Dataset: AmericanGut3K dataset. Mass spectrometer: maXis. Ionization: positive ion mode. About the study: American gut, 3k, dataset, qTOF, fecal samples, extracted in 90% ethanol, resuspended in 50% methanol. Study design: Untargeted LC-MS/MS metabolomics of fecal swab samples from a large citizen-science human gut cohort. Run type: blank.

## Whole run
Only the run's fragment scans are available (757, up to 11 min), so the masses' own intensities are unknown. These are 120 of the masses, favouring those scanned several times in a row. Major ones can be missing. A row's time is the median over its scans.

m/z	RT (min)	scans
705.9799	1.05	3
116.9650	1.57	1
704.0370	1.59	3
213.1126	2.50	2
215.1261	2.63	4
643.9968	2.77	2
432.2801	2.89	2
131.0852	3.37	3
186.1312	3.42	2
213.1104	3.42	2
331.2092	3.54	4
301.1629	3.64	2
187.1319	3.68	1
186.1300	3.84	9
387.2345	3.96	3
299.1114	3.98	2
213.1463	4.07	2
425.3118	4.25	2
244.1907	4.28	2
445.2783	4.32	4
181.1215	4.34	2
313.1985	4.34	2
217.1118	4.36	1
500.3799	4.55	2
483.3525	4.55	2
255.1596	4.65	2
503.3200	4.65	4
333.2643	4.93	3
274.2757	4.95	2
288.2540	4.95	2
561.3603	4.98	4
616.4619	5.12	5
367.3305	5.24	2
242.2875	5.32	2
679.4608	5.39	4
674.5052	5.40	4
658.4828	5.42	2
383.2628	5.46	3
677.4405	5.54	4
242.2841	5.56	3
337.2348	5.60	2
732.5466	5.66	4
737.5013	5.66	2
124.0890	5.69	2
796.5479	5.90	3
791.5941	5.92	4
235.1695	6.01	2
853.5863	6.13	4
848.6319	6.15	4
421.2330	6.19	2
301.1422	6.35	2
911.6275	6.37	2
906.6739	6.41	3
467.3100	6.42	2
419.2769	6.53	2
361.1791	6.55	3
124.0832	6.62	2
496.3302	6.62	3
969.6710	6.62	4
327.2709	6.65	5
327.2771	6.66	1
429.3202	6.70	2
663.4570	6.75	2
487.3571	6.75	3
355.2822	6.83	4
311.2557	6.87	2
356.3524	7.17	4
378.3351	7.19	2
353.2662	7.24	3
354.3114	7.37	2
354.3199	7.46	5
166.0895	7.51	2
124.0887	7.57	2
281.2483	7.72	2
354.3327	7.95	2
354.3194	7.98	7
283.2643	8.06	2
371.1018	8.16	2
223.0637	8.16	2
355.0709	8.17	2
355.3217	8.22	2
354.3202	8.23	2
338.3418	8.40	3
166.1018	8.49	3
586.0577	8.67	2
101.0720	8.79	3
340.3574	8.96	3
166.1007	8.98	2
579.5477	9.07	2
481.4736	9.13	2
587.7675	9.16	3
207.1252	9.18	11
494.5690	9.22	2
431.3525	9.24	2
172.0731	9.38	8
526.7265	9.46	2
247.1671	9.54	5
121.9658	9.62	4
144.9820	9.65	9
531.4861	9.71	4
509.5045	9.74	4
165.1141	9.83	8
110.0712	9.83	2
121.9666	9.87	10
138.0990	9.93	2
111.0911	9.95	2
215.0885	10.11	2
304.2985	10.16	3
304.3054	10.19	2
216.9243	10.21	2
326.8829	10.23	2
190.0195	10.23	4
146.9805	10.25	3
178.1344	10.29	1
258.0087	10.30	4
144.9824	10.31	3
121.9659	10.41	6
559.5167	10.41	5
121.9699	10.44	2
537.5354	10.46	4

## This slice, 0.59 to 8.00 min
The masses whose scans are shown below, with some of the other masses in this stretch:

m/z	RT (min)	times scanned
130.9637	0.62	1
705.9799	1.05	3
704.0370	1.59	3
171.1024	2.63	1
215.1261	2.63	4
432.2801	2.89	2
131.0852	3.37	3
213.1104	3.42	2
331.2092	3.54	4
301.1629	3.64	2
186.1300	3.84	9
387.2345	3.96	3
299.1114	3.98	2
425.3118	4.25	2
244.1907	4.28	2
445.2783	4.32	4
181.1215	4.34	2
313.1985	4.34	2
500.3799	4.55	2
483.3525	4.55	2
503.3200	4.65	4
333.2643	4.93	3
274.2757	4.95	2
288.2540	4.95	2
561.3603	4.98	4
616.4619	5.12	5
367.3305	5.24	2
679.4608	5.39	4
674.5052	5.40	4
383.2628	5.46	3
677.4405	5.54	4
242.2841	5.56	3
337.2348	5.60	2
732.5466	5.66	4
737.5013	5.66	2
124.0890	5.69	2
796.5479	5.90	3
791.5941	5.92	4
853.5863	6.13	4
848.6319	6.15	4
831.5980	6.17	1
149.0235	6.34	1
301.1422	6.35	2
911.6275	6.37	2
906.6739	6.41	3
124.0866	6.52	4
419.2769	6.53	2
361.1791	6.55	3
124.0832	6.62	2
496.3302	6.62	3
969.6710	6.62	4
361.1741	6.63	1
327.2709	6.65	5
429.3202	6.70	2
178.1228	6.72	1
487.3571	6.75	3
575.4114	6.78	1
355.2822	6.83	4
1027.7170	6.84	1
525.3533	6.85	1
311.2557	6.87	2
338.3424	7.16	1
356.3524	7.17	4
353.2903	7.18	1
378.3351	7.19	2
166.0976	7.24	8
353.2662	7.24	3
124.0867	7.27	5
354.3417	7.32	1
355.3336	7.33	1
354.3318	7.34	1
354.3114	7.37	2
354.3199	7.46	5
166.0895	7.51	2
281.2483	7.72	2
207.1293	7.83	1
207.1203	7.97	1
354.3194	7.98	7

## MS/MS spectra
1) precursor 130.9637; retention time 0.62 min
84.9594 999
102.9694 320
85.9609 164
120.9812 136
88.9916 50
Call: Reads as inorganic or metal-containing ion. Confidence 0.80.

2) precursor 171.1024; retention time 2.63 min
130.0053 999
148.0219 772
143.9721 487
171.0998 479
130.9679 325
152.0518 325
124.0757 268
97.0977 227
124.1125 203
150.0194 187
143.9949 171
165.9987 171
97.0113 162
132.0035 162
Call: No formula scored well. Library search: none.

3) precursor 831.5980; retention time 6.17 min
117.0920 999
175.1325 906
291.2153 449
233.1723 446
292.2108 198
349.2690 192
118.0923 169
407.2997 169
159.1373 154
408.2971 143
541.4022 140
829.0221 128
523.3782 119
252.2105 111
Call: Tentative composition C42H87O15+. This scan alone may not settle the call.

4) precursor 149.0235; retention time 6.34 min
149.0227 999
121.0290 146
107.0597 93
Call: Tentative composition C8H5O3+. Possibly formed in the source. Confidence 0.65.
Fragment ions: 121.0290: C7H5O2+ (CO lost); 149.0227: C8H5O3+ precursor

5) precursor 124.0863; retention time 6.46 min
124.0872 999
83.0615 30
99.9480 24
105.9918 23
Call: The ion is C6H10N3+. This scan alone may not settle the call.

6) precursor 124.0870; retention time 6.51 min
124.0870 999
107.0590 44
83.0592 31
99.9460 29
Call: The ion is C6H10N3+. This scan alone may not settle the call.

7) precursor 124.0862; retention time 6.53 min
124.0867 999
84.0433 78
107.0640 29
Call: The ion is C6H10N3+. This scan alone may not settle the call.

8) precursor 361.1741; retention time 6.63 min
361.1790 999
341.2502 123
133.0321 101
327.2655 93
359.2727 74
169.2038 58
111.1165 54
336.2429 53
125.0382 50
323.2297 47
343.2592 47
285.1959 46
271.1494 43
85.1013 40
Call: Small ions: 111.1165 C8H15+, 85.1013 C6H13+. No formula scored well. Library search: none.

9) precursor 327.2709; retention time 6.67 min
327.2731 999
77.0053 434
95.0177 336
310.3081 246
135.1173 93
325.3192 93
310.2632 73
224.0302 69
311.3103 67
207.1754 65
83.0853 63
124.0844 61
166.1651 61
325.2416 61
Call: Small ions: 83.0853 C6H11+. No formula scored well. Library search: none.

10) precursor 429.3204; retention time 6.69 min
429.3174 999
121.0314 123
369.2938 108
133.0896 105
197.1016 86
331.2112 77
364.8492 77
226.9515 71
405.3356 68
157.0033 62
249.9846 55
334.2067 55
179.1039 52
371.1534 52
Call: Tentative composition C24H45O6+. This scan alone may not settle the call.

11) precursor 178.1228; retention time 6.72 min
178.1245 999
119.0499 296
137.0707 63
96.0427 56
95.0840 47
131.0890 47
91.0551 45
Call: Neutral losses: C3H9N to 119.0499. Ranked ion formulas (unconfirmed): C11H16NO+, score 0.24. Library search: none.

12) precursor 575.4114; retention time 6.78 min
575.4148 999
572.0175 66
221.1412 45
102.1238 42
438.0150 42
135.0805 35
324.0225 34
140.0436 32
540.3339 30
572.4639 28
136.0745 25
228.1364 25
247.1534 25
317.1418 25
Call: Tentative composition C29H60NaO9+. Another ion of the same compound would help confirm this.

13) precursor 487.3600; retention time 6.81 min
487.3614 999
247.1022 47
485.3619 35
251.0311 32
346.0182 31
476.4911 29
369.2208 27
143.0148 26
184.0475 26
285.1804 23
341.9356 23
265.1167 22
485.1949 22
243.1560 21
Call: Tentative composition C25H52NaO7+. Another ion of the same compound would help confirm this.

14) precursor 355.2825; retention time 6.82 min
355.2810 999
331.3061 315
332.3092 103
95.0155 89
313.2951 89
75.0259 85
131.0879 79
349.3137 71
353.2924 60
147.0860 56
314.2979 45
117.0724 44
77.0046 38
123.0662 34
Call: Tentative composition C21H39O4+. This scan alone may not settle the call.

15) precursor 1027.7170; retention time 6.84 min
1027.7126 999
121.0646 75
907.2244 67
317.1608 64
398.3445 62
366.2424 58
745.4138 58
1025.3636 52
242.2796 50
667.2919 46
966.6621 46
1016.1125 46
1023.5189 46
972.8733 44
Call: Tentative composition C51H104NaO18+. Another ion of the same compound would help confirm this.

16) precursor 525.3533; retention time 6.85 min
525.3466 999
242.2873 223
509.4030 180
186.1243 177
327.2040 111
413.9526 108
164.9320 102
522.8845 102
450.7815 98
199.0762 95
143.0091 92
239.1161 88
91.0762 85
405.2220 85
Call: Small ions: 91.0762 C4H11O2+. No formula scored well. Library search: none.

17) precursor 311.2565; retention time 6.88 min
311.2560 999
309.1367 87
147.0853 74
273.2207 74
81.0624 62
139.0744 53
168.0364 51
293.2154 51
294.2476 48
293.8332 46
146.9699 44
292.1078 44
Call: Tentative composition C19H35O3+. This scan alone may not settle the call.

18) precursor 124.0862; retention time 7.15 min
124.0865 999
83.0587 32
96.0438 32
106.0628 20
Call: The ion is C6H10N3+. This scan alone may not settle the call.

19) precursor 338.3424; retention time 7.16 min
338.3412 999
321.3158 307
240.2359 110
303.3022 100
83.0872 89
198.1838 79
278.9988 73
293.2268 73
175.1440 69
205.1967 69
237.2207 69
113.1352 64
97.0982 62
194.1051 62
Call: Tentative composition C22H44NO+.

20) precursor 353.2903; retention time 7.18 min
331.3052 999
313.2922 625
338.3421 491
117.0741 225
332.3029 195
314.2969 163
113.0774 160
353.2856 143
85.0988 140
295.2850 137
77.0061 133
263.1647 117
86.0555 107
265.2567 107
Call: No formula scored well. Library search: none.

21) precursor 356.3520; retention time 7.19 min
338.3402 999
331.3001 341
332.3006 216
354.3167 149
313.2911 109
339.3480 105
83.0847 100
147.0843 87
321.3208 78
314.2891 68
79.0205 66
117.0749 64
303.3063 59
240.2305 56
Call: C22H46NO2+; most likely C22H45NO2 as [M+H]+. No structure assigned. Confidence 0.79.
Fragment ions: 83.0847: C6H11+; 240.2305: C15H30NO+ (C7H16O lost); 338.3402: C22H44NO+ (H2O lost)

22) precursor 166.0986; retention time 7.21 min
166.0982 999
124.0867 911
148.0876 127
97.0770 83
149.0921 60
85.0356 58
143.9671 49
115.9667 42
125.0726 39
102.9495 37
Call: Neutral losses: H2O to 148.0876, C2H2O to 124.0867. No formula scored well. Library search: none.

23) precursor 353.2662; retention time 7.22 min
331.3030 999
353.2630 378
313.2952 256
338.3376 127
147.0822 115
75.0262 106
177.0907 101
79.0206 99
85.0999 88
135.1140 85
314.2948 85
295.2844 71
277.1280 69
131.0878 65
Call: Tentative composition C19H38NaO4+. Another ion of the same compound would help confirm this. Much of the strong signal is not assigned to this ion.

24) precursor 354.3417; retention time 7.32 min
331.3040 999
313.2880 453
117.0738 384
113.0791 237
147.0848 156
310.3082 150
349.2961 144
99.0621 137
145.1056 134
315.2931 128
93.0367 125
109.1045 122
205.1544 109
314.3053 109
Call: No formula scored well. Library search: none.

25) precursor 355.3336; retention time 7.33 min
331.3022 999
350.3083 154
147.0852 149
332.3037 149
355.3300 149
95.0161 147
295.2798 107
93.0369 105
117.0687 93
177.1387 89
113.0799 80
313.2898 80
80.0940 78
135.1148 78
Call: No formula scored well. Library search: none.

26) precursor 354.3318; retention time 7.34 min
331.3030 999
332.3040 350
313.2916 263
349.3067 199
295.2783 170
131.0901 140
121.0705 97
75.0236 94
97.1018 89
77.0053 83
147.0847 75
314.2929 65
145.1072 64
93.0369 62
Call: Small ions: 145.1072 C5H13N4O+, 97.1018 C7H13+. No formula scored well. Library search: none.

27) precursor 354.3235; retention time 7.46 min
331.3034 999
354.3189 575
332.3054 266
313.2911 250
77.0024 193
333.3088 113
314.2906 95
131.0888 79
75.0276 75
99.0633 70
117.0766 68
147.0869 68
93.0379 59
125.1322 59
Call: Small ions: 125.1322 C9H17+. No formula scored well. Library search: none.

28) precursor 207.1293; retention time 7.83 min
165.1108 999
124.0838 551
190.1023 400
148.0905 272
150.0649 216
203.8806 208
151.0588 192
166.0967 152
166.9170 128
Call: Neutral losses: NH3 to 190.1023. No formula scored well. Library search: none.

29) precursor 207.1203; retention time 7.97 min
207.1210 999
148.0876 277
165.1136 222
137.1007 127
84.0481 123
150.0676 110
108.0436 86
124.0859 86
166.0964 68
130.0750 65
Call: Small ions: 124.0859 C6H10N3+. No formula scored well. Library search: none.

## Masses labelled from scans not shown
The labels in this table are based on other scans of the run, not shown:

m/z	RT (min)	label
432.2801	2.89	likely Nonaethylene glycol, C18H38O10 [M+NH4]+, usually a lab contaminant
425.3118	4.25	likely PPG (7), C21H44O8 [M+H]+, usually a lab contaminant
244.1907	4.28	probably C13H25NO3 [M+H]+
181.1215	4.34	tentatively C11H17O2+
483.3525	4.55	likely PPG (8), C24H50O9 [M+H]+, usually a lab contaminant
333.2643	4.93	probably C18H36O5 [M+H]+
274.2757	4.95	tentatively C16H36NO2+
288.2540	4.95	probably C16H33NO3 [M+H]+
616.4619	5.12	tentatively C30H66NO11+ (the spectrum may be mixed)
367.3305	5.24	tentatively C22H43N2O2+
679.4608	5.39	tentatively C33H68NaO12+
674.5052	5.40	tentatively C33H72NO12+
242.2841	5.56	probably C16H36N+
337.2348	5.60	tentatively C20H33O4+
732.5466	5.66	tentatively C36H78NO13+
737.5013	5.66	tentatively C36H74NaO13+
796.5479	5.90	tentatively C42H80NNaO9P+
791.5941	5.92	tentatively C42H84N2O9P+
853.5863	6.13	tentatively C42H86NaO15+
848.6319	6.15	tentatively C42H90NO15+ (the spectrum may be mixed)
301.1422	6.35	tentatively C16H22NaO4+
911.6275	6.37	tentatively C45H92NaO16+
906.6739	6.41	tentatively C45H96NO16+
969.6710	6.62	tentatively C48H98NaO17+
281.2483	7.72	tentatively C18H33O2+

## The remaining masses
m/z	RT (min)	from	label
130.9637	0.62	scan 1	probably an inorganic or metal-containing ion
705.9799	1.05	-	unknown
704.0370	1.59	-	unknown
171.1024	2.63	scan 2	unknown
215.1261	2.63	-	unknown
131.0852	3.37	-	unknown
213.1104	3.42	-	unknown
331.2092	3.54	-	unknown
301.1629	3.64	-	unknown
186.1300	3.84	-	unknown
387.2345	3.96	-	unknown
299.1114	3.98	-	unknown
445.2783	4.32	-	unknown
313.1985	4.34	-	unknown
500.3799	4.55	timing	probably [M+NH4]+ of the molecule that gives 483.3525 (likely PPG (8)), usually a lab contaminant
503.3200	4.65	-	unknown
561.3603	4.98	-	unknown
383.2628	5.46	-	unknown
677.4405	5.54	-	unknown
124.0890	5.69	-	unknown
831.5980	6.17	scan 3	tentatively C42H87O15+
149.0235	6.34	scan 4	tentatively C8H5O3+
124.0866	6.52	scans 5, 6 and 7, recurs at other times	probably C6H10N3+ (perhaps background, or a peak's tail)
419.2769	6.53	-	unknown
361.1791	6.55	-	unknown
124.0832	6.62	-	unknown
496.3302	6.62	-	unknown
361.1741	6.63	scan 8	unknown
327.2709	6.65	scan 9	unknown
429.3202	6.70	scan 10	tentatively C24H45O6+
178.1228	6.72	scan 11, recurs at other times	unknown (perhaps background, or a peak's tail)
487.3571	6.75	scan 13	tentatively C25H52NaO7+
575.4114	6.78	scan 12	tentatively C29H60NaO9+
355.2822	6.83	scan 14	tentatively C21H39O4+
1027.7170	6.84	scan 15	tentatively C51H104NaO18+
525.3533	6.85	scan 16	unknown
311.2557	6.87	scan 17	tentatively C19H35O3+
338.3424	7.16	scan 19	tentatively C22H44NO+
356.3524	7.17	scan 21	probably C22H45NO2 [M+H]+
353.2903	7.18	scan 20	unknown
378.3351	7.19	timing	probably [M+Na]+ of the molecule that gives 356.3524 (C22H45NO2)
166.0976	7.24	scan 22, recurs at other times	unknown (perhaps background, or a peak's tail)
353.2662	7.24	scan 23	tentatively C19H38NaO4+ (the spectrum may be mixed)
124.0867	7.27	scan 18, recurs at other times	probably C6H10N3+ (perhaps background, or a peak's tail)
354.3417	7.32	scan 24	unknown
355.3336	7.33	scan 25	unknown
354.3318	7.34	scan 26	unknown
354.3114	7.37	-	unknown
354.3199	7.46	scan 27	unknown
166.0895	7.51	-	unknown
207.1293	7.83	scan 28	unknown
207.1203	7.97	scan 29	unknown
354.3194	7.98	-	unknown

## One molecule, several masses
- At 4.55 min, 2 masses probably come from one molecule, likely PPG (8) (C24H50O9), usually a lab contaminant: 483.3525 [M+H]+ and 500.3799 [M+NH4]+.
- At 7.17 min, 2 masses probably come from one molecule, C22H45NO2: 356.3524 [M+H]+ and 378.3351 [M+Na]+.